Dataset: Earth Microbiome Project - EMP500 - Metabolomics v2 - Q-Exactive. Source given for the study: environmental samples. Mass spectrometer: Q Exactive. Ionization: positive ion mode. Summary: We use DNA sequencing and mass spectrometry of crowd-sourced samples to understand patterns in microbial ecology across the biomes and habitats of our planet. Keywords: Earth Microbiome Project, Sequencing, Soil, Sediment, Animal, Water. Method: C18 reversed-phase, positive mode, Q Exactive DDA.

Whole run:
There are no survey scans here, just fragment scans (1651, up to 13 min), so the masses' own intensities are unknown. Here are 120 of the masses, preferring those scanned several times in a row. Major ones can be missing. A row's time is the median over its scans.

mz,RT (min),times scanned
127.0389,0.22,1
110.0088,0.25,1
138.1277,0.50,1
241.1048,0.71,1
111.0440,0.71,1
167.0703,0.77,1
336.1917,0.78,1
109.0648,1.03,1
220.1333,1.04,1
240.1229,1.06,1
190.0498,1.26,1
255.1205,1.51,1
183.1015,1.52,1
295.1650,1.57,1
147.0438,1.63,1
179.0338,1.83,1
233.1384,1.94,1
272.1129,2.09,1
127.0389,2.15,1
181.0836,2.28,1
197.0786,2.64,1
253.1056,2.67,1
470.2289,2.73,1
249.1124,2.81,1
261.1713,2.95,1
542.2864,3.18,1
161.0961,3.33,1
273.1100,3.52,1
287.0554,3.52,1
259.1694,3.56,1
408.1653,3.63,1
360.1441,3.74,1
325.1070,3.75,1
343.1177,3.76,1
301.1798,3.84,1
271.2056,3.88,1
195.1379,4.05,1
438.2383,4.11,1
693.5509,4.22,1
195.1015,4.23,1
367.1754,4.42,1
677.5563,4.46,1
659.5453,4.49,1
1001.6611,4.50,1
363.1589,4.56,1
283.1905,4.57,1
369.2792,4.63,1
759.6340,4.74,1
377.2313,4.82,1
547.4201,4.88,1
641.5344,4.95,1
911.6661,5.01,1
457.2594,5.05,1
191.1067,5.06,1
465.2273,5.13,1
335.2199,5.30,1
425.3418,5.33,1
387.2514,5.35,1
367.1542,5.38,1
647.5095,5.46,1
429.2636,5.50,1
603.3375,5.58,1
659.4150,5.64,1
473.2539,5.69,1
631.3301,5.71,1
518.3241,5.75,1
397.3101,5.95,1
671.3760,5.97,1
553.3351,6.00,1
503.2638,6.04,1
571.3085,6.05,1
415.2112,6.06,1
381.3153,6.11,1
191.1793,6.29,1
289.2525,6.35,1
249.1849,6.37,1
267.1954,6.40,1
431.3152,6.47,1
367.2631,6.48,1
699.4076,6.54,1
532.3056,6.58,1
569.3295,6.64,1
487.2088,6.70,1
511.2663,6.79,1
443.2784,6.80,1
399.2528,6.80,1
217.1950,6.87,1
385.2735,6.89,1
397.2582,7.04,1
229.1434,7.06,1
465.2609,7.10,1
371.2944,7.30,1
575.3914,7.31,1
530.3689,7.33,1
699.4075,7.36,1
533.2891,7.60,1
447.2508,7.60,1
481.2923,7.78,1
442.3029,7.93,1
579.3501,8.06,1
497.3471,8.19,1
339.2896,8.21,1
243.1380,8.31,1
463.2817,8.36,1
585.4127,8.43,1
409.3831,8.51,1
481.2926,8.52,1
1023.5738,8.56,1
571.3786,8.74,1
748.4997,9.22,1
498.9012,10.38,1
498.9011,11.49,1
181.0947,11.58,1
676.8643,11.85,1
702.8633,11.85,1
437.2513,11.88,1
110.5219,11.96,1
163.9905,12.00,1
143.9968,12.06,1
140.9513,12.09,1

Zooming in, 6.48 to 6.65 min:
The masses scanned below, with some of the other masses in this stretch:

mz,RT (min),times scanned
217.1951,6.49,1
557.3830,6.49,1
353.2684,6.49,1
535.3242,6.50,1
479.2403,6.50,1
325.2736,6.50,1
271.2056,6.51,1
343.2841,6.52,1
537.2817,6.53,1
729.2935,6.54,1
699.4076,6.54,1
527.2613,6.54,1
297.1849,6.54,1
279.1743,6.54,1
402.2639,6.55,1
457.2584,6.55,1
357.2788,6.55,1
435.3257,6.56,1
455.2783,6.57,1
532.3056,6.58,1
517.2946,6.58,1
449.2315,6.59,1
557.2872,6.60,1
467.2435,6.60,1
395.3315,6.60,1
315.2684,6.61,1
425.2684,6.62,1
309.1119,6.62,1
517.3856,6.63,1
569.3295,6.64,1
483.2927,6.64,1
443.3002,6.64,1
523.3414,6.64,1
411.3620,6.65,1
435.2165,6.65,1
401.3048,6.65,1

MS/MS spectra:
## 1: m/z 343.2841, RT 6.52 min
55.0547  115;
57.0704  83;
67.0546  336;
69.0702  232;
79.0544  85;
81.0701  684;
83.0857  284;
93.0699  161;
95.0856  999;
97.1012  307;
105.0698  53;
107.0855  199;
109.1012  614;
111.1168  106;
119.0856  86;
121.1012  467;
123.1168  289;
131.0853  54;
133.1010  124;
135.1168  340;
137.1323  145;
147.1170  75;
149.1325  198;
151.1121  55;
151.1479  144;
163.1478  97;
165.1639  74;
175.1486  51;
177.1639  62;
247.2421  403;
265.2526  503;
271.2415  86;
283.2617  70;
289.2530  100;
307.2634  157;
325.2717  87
Likely formula C20H38O4 ([M+H]+, ion C20H39O4+). Estimated probability 0.74.
Peak formulas, by exact mass: 55.0547 = C4H7+; 57.0704 = C4H9+; 67.0546 = C5H7+; 69.0702 = C5H9+; 79.0544 = C6H7+; 81.0701 = C6H9+; 83.0857 = C6H11+; 93.0699 = C7H9+; 95.0856 = C7H11+; 97.1012 = C7H13+; 105.0698 = C8H9+; 107.0855 = C8H11+; 109.1012 = C8H13+; 111.1168 = C8H15+; 119.0856 = C9H11+; 123.1168 = C9H15+; 131.0853 = C10H11+; 137.1323 = C10H17+; 147.1170 = C11H15+; 149.1325 = C11H17+; 151.1121 = C10H15O+; 151.1479 = C11H19+ (loss of C9H20O4); 163.1478 = C12H19+; 165.1639 = C12H21+ (loss of C8H18O4); 175.1486 = C13H19+; 177.1639 = C13H21+; 247.2421 = C18H31+; 265.2526 = C18H33O+ (loss of C2H6O3); 271.2415 = C20H31+; 289.2530 = C20H33O+ (loss of 3 H2O); 307.2634 = C20H35O2+ (loss of 2 H2O)

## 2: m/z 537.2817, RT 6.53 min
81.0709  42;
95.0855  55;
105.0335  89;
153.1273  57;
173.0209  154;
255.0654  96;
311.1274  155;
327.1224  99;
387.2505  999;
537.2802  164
By mass alone: 153.1273 C10H17O+, 95.0855 C7H11+.

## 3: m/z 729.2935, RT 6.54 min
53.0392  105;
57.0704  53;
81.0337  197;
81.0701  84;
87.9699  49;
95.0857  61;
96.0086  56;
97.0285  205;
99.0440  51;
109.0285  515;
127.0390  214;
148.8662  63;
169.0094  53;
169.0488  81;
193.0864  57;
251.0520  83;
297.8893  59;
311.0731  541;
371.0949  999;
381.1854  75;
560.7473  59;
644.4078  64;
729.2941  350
Likely formula C32H50O17 ([M+Na]+, ion C32H50NaO17+). This ion alone may not settle the call. Estimated probability 0.82.
Peak formulas, by exact mass: 53.0392 = C4H5+; 57.0704 = C4H9+; 81.0337 = C5H5O+; 81.0701 = C6H9+; 95.0857 = C7H11+; 97.0285 = C5H5O2+; 99.0440 = C5H7O2+; 109.0285 = C6H5O2+; 127.0390 = C6H7O3+; 169.0488 = C8H9O4+; 193.0864 = C11H13O3+; 251.0520 = C10H12NaO6+; 311.0731 = C12H16NaO8+; 371.0949 = C14H20NaO10+; 381.1854 = C27H25O2+; 729.2941 = precursor

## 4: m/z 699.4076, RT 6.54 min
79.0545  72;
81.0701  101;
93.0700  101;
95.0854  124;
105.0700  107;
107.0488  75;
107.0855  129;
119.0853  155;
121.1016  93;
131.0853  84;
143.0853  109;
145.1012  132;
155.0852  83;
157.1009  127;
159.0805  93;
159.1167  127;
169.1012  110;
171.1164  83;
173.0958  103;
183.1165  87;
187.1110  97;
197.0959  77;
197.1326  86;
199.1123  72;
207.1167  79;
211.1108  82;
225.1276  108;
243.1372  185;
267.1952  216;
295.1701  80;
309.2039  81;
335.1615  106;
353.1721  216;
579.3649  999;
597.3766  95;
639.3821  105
Likely formula C38H60O10 ([M+Na]+, ion C38H60NaO10+). Estimated probability 0.98. Likely class: Prenol lipids.
Peak formulas, by exact mass: 79.0545 = C6H7+; 81.0701 = C6H9+; 93.0700 = C7H9+; 95.0854 = C7H11+; 105.0700 = C8H9+; 107.0488 = C7H7O+; 107.0855 = C8H11+; 119.0853 = C9H11+; 131.0853 = C10H11+; 143.0853 = C11H11+; 155.0852 = C12H11+; 157.1009 = C12H13+; 159.0805 = C11H11O+; 169.1012 = C13H13+; 171.1164 = C13H15+; 173.0958 = C12H13O+; 183.1165 = C14H15+; 187.1110 = C13H15O+; 197.0959 = C14H13O+; 197.1326 = C15H17+; 199.1123 = C14H15O+; 207.1167 = C16H15+; 211.1108 = C15H15O+; 225.1276 = C16H17O+; 243.1372 = C16H19O2+; 267.1952 = C16H27O3+; 295.1701 = C20H23O2+; 309.2039 = C16H30NaO4+; 335.1615 = C20H24NaO3+; 353.1721 = C20H26NaO4+; 579.3649 = C34H52NaO6+ (loss of C4H8O4)

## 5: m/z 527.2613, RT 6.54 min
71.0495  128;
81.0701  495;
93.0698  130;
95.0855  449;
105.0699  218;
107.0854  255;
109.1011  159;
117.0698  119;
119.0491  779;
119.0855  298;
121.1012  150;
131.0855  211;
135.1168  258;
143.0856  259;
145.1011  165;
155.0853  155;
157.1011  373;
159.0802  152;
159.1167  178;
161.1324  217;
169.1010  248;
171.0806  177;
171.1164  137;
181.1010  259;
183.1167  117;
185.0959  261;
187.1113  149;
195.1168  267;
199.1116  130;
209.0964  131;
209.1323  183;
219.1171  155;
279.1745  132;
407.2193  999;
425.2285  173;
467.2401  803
Candidate ion formulas, none certain: C23H44O11P+, score 0.62; C28H40NaO8+, score 0.27. Top candidate: [M+H]+ of C23H43O11P. Under C23H44O11P+: peaks explained: 467.2401 C21H40O9P+, 425.2285 C19H38O8P+, 407.2193 C19H36O7P+, 279.1745 C20H23O+, 219.1171 C17H15+, 209.1323 C16H17+, 209.0964 C15H13O+, 199.1116 C14H15O+, 195.1168 C15H15+, 187.1113 C13H15O+, 185.0959 C13H13O+, 183.1167 C14H15+, 181.1010 C14H13+, 171.1164 C13H15+, 171.0806 C12H11O+, 169.1010 C13H13+, 161.1324 C12H17+, 159.0802 C11H11O+, 157.1011 C12H13+, 155.0853 C12H11+, 143.0856 C11H11+, 131.0855 C10H11+, 119.0855 C9H11+, 119.0491 C8H7O+, 117.0698 C9H9+, 109.1011 C8H13+, 107.0854 C8H11+, 105.0699 C8H9+, 95.0855 C7H11+, 93.0698 C7H9+, 81.0701 C6H9+, 71.0495 C4H7O+. Mass differences fit C2H4O2 to 467.2401.

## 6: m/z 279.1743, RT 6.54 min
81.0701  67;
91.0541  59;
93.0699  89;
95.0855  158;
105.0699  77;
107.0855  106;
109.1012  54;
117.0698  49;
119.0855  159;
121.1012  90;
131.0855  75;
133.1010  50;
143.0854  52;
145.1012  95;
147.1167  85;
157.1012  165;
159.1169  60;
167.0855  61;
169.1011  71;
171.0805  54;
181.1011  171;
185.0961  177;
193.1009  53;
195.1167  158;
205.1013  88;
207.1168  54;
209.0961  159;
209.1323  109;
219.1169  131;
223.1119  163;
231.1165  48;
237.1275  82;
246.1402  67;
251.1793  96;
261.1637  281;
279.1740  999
Composition C20H23O+; not identified further. Estimated probability 0.99.
Peak formulas, by exact mass: 81.0701 = C6H9+ (loss of C14H14O); 91.0541 = C7H7+ (loss of C13H16O); 93.0699 = C7H9+ (loss of C13H14O); 95.0855 = C7H11+ (loss of C13H12O); 105.0699 = C8H9+ (loss of C12H14O); 107.0855 = C8H11+ (loss of C12H12O); 109.1012 = C8H13+ (loss of C12H10O); 117.0698 = C9H9+ (loss of C11H14O); 119.0855 = C9H11+ (loss of C11H12O); 131.0855 = C10H11+ (loss of C10H12O); 143.0854 = C11H11+ (loss of C9H12O); 147.1167 = C11H15+ (loss of C9H8O); 157.1012 = C12H13+ (loss of C8H10O); 167.0855 = C13H11+ (loss of C7H12O); 169.1011 = C13H13+ (loss of C7H10O); 171.0805 = C12H11O+ (loss of C8H12); 181.1011 = C14H13+ (loss of C6H10O); 185.0961 = C13H13O+ (loss of C7H10); 193.1009 = C15H13+ (loss of C5H10O); 195.1167 = C15H15+ (loss of C5H8O); 205.1013 = C16H13+ (loss of C4H10O); 207.1168 = C16H15+ (loss of C4H8O); 209.0961 = C15H13O+ (loss of C5H10); 209.1323 = C16H17+ (loss of C4H6O); 219.1169 = C17H15+ (loss of C3H8O); 223.1119 = C16H15O+ (loss of C4H8); 231.1165 = C18H15+; 237.1275 = C17H17O+ (loss of C3H6); 246.1402 = C19H18+•; 251.1793 = C19H23+ (loss of CO); 261.1637 = C20H21+ (loss of H2O); 279.1740 = precursor

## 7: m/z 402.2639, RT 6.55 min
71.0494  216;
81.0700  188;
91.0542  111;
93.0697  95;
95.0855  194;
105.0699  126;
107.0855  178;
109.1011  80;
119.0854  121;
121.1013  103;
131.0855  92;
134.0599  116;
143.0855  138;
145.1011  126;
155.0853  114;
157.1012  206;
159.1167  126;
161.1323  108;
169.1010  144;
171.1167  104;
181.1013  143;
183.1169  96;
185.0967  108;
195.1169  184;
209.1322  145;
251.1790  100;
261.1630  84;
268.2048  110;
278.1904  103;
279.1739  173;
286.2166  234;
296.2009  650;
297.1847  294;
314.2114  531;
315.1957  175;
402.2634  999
Level 4: C24H36NO4+.
Peak formulas, by exact mass: 71.0494 = C4H7O+; 81.0700 = C6H9+; 91.0542 = C7H7+; 93.0697 = C7H9+; 95.0855 = C7H11+; 105.0699 = C8H9+; 107.0855 = C8H11+; 109.1011 = C8H13+; 119.0854 = C9H11+; 131.0855 = C10H11+; 134.0599 = C8H8NO+; 143.0855 = C11H11+; 155.0853 = C12H11+; 157.1012 = C12H13+; 161.1323 = C12H17+; 169.1010 = C13H13+; 171.1167 = C13H15+; 181.1013 = C14H13+; 183.1169 = C14H15+; 185.0967 = C13H13O+; 195.1169 = C15H15+; 209.1322 = C16H17+ (loss of C8H19NO4); 251.1790 = C19H23+ (loss of C5H13NO4); 286.2166 = C19H28NO+ (loss of C5H8O3); 296.2009 = C20H26NO+ (loss of C4H10O3); 297.1847 = C20H25O2+ (loss of C4H11NO2); 314.2114 = C20H28NO2+ (loss of C4H8O2); 315.1957 = C20H27O3+ (loss of C4H9NO); 402.2634 = precursor

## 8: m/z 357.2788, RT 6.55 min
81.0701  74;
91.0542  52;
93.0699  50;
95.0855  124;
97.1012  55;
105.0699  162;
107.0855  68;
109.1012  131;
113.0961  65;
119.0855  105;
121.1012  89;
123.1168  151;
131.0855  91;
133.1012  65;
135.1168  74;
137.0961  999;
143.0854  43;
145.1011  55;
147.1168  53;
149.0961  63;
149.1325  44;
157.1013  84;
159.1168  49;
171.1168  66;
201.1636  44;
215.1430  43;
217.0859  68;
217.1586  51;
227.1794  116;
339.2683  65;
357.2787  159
Composition C24H37O2+; not identified further. Estimated probability 1.00.
Peak formulas, by exact mass: 81.0701 = C6H9+; 91.0542 = C7H7+; 93.0699 = C7H9+; 95.0855 = C7H11+; 97.1012 = C7H13+; 105.0699 = C8H9+; 107.0855 = C8H11+; 109.1012 = C8H13+; 113.0961 = C7H13O+; 119.0855 = C9H11+; 123.1168 = C9H15+; 131.0855 = C10H11+; 137.0961 = C9H13O+; 143.0854 = C11H11+; 147.1168 = C11H15+; 149.0961 = C10H13O+; 149.1325 = C11H17+; 157.1013 = C12H13+; 171.1168 = C13H15+ (loss of C11H22O2); 201.1636 = C15H21+ (loss of C9H16O2); 215.1430 = C15H19O+ (loss of C9H18O); 217.1586 = C15H21O+ (loss of C9H16O); 227.1794 = C17H23+ (loss of C7H14O2); 339.2683 = C24H35O+ (loss of H2O); 357.2787 = precursor
Possible structures for C24H36O2 [M+H]+ (probability): CC(=O)C1CCC2(C)C3CC=C4C(C)(C)C(=O)CCC4(C)C3CCC12C (37%); CC(=O)C1CCC2(C)C3CCC4C(C)(C)C(=O)CCC45CC35CCC12C (7%); other (56%)

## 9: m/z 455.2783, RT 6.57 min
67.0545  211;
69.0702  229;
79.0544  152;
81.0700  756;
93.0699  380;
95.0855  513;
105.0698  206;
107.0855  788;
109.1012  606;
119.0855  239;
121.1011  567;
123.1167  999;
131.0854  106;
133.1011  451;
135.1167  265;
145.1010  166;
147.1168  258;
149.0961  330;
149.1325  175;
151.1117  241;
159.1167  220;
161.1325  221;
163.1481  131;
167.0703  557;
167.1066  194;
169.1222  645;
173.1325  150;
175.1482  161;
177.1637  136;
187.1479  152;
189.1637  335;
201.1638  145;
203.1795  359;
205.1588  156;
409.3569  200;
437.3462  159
Ion formula probably C28H39O5+. This scan alone may not settle the call. Estimated probability 0.69.
Peak formulas, by exact mass: 67.0545 = C5H7+; 69.0702 = C5H9+; 79.0544 = C6H7+; 81.0700 = C6H9+; 93.0699 = C7H9+; 95.0855 = C7H11+; 105.0698 = C8H9+; 107.0855 = C8H11+; 109.1012 = C8H13+; 119.0855 = C9H11+; 123.1167 = C9H15+; 131.0854 = C10H11+; 147.1168 = C11H15+; 149.0961 = C10H13O+; 149.1325 = C11H17+; 151.1117 = C10H15O+; 161.1325 = C12H17+; 163.1481 = C12H19+; 167.0703 = C9H11O3+; 167.1066 = C10H15O2+; 169.1222 = C10H17O2+; 173.1325 = C13H17+; 175.1482 = C13H19+; 177.1637 = C13H21+; 187.1479 = C14H19+; 189.1637 = C14H21+; 201.1638 = C15H21+; 203.1795 = C15H23+; 205.1588 = C14H21O+

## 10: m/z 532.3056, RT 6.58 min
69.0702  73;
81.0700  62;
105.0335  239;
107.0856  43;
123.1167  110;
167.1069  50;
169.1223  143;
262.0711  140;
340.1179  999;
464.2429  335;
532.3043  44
Candidate ion formulas, none certain: C33H42NO5+, score 0.78; C25H46N3O7S+, score 0.08. Under C33H42NO5+: assigned ions: 464.2429 C28H34NO5+, 340.1179 C19H18NO5+, 262.0711 C13H12NO5+, 169.1223 C10H17O2+, 167.1069 C10H15O2+, 123.1167 C9H15+, 107.0856 C8H11+, 105.0335 C7H5O+, 81.0700 C6H9+, 69.0702 C5H9+. Mass differences fit C5H8 to 464.2429.

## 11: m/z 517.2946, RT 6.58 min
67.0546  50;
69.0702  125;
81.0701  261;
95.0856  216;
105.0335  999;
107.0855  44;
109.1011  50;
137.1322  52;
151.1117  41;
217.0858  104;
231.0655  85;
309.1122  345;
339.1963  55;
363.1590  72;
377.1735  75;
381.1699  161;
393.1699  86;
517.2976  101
Composition C33H41O5+; not identified further. Estimated probability 0.94.
Peak formulas, by exact mass: 67.0546 = C5H7+; 69.0702 = C5H9+; 81.0701 = C6H9+; 95.0856 = C7H11+; 105.0335 = C7H5O+; 107.0855 = C8H11+; 109.1011 = C8H13+; 137.1322 = C10H17+; 151.1117 = C10H15O+; 217.0858 = C13H13O3+; 231.0655 = C13H11O4+; 309.1122 = C19H17O4+; 339.1963 = C22H27O3+ (loss of C11H14O2); 363.1590 = C23H23O4+ (loss of C10H18O); 377.1735 = C24H25O4+ (loss of C9H16O); 381.1699 = C23H25O5+ (loss of C10H16); 393.1699 = C24H25O5+ (loss of C9H16); 517.2976 = precursor

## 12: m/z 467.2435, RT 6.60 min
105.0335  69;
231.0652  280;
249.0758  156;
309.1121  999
Likely formula C28H34O6 ([M+H]+, ion C28H35O6+). Estimated probability 0.94.
Peak formulas, by exact mass: 105.0335 = C7H5O+; 231.0652 = C13H11O4+; 249.0758 = C13H13O5+; 309.1121 = C19H17O4+ (loss of C9H18O2)

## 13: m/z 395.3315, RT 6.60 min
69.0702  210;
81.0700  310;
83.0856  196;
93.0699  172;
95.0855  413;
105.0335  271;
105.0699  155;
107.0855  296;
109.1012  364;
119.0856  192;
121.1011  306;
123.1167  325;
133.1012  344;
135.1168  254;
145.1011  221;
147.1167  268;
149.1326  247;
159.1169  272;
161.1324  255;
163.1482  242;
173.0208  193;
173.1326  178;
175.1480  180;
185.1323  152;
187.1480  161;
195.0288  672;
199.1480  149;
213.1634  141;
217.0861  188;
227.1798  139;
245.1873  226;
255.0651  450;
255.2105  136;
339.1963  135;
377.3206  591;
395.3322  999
Ion formula probably C28H43O+. Estimated probability 0.78.
Peak formulas, by exact mass: 69.0702 = C5H9+; 81.0700 = C6H9+; 83.0856 = C6H11+; 93.0699 = C7H9+; 95.0855 = C7H11+; 105.0335 = C7H5O+; 105.0699 = C8H9+; 107.0855 = C8H11+; 109.1012 = C8H13+; 119.0856 = C9H11+; 123.1167 = C9H15+; 147.1167 = C11H15+; 149.1326 = C11H17+; 161.1324 = C12H17+; 163.1482 = C12H19+; 173.1326 = C13H17+; 175.1480 = C13H19+; 185.1323 = C14H17+; 187.1480 = C14H19+; 199.1480 = C15H19+ (loss of C13H24O); 213.1634 = C16H21+ (loss of C12H22O); 227.1798 = C17H23+ (loss of C11H20O); 255.2105 = C19H27+ (loss of C9H16O); 377.3206 = C28H41+ (loss of H2O); 395.3322 = precursor

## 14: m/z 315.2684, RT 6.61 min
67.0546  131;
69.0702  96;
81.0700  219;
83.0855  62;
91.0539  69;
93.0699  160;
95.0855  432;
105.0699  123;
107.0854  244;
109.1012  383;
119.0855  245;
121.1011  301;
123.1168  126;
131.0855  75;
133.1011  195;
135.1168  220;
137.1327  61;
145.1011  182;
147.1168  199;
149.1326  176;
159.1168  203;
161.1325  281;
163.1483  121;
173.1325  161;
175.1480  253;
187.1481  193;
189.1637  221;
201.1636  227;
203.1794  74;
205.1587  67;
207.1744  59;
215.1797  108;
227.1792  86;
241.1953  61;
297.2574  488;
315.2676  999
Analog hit: 24-oxocholesterol (LMST01010133) | CC(C)C(=O)CCC(C)C1CCC2C3CC=C4CC(O)CCC4(C)C3CCC12C | [M+H-H2O]+ | delta -68.0626 | -C5H8. Ion formula C22H35O+. The link is tentative.
Peak formulas, by exact mass: 67.0546 = C5H7+; 69.0702 = C5H9+; 81.0700 = C6H9+; 83.0855 = C6H11+; 91.0539 = C7H7+; 93.0699 = C7H9+; 95.0855 = C7H11+; 105.0699 = C8H9+; 107.0854 = C8H11+; 109.1012 = C8H13+; 119.0855 = C9H11+ (loss of C13H24O); 123.1168 = C9H15+ (loss of C13H20O); 131.0855 = C10H11+ (loss of C12H24O); 137.1327 = C10H17+ (loss of C12H18O); 147.1168 = C11H15+ (loss of C11H20O); 149.1326 = C11H17+ (loss of C11H18O); 161.1325 = C12H17+ (loss of C10H18O); 163.1483 = C12H19+ (loss of C10H16O); 173.1325 = C13H17+ (loss of C9H18O); 175.1480 = C13H19+ (loss of C9H16O); 187.1481 = C14H19+ (loss of C8H16O); 189.1637 = C14H21+ (loss of C8H14O); 201.1636 = C15H21+ (loss of C7H14O); 203.1794 = C15H23+ (loss of C7H12O); 215.1797 = C16H23+ (loss of C6H12O); 297.2574 = C22H33+ (loss of H2O); 315.2676 = precursor

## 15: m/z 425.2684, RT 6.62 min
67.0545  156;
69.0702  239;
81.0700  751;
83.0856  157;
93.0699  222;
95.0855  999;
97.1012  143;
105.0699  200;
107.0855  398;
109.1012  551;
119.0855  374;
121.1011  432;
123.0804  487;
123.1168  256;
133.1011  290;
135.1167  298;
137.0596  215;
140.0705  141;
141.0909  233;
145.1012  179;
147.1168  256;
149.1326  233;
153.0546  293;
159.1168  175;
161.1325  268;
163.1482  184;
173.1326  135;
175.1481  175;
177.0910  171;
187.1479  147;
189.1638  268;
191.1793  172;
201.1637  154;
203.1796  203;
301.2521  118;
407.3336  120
Ion formula probably C27H37O4+. Estimated probability 0.78.
Peak formulas, by exact mass: 67.0545 = C5H7+; 69.0702 = C5H9+; 81.0700 = C6H9+; 83.0856 = C6H11+; 93.0699 = C7H9+; 95.0855 = C7H11+; 97.1012 = C7H13+; 105.0699 = C8H9+; 107.0855 = C8H11+; 109.1012 = C8H13+; 119.0855 = C9H11+; 123.0804 = C8H11O+; 123.1168 = C9H15+; 137.0596 = C8H9O2+; 141.0909 = C8H13O2+; 147.1168 = C11H15+; 149.1326 = C11H17+; 153.0546 = C8H9O3+; 161.1325 = C12H17+; 163.1482 = C12H19+; 173.1326 = C13H17+; 175.1481 = C13H19+; 177.0910 = C11H13O2+; 187.1479 = C14H19+; 189.1638 = C14H21+; 191.1793 = C14H23+; 201.1637 = C15H21+; 203.1796 = C15H23+; 301.2521 = C21H33O+ (loss of C6H4O3)

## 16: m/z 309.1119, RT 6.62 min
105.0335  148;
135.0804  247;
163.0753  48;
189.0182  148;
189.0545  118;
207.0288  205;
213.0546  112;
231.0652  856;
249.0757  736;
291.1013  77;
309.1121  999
Likely formula C19H16O4 ([M+H]+, ion C19H17O4+). Estimated probability 0.99.
Peak formulas, by exact mass: 105.0335 = C7H5O+; 135.0804 = C9H11O+ (loss of C10H6O3); 163.0753 = C10H11O2+ (loss of C9H6O2); 189.0545 = C11H9O3+ (loss of C8H8O); 213.0546 = C13H9O3+ (loss of C6H8O); 231.0652 = C13H11O4+ (loss of C6H6); 291.1013 = C19H15O3+ (loss of H2O); 309.1121 = precursor

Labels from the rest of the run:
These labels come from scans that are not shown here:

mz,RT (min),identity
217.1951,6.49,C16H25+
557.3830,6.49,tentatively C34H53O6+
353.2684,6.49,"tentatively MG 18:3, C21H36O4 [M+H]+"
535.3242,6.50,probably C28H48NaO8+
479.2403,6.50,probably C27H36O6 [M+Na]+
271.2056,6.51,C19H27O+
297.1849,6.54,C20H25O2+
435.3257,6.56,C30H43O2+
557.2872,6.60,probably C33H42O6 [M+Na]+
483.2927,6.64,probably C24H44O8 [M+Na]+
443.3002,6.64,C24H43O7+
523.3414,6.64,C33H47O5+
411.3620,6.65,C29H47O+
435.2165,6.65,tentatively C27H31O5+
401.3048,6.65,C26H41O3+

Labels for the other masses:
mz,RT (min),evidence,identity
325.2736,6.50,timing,probably [M+H-H2O]+ of the molecule that gives 343.2841 (C20H38O4)
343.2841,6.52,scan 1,probably C20H38O4 [M+H]+
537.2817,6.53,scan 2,unlabelled
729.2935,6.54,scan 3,probably C32H50O17 [M+Na]+
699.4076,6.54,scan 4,probably C38H60O10 [M+Na]+
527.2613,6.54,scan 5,unlabelled
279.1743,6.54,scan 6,C20H23O+
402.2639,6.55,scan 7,C24H36NO4+
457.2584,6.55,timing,probably [M+H]+ of the molecule that gives 479.2403 (C27H36O6)
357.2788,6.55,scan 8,C24H37O2+
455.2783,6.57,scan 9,tentatively C28H39O5+
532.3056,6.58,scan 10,unlabelled
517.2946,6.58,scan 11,C33H41O5+
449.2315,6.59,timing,probably [M+H-H2O]+ of the molecule that gives 467.2435 (C28H34O6)
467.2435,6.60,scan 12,probably C28H34O6 [M+H]+
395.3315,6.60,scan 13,tentatively C28H43O+
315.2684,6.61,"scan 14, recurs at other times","C22H35O+ (perhaps background, or a peak's tail)"
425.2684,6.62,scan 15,tentatively C27H37O4+
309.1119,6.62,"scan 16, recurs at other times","probably C19H16O4 [M+H]+ (perhaps background, or a peak's tail)"
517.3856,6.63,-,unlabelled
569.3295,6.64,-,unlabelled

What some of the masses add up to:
- At 6.50 min, 2 masses probably come from one molecule, C27H36O6: 479.2403 [M+Na]+ and 457.2584 [M+H]+.
- At 6.52 min, 2 masses probably come from one molecule, C20H38O4: 343.2841 [M+H]+ and 325.2736 [M+H-H2O]+.
- At 6.60 min, 2 masses probably come from one molecule, C28H34O6: 467.2435 [M+H]+ and 449.2315 [M+H-H2O]+.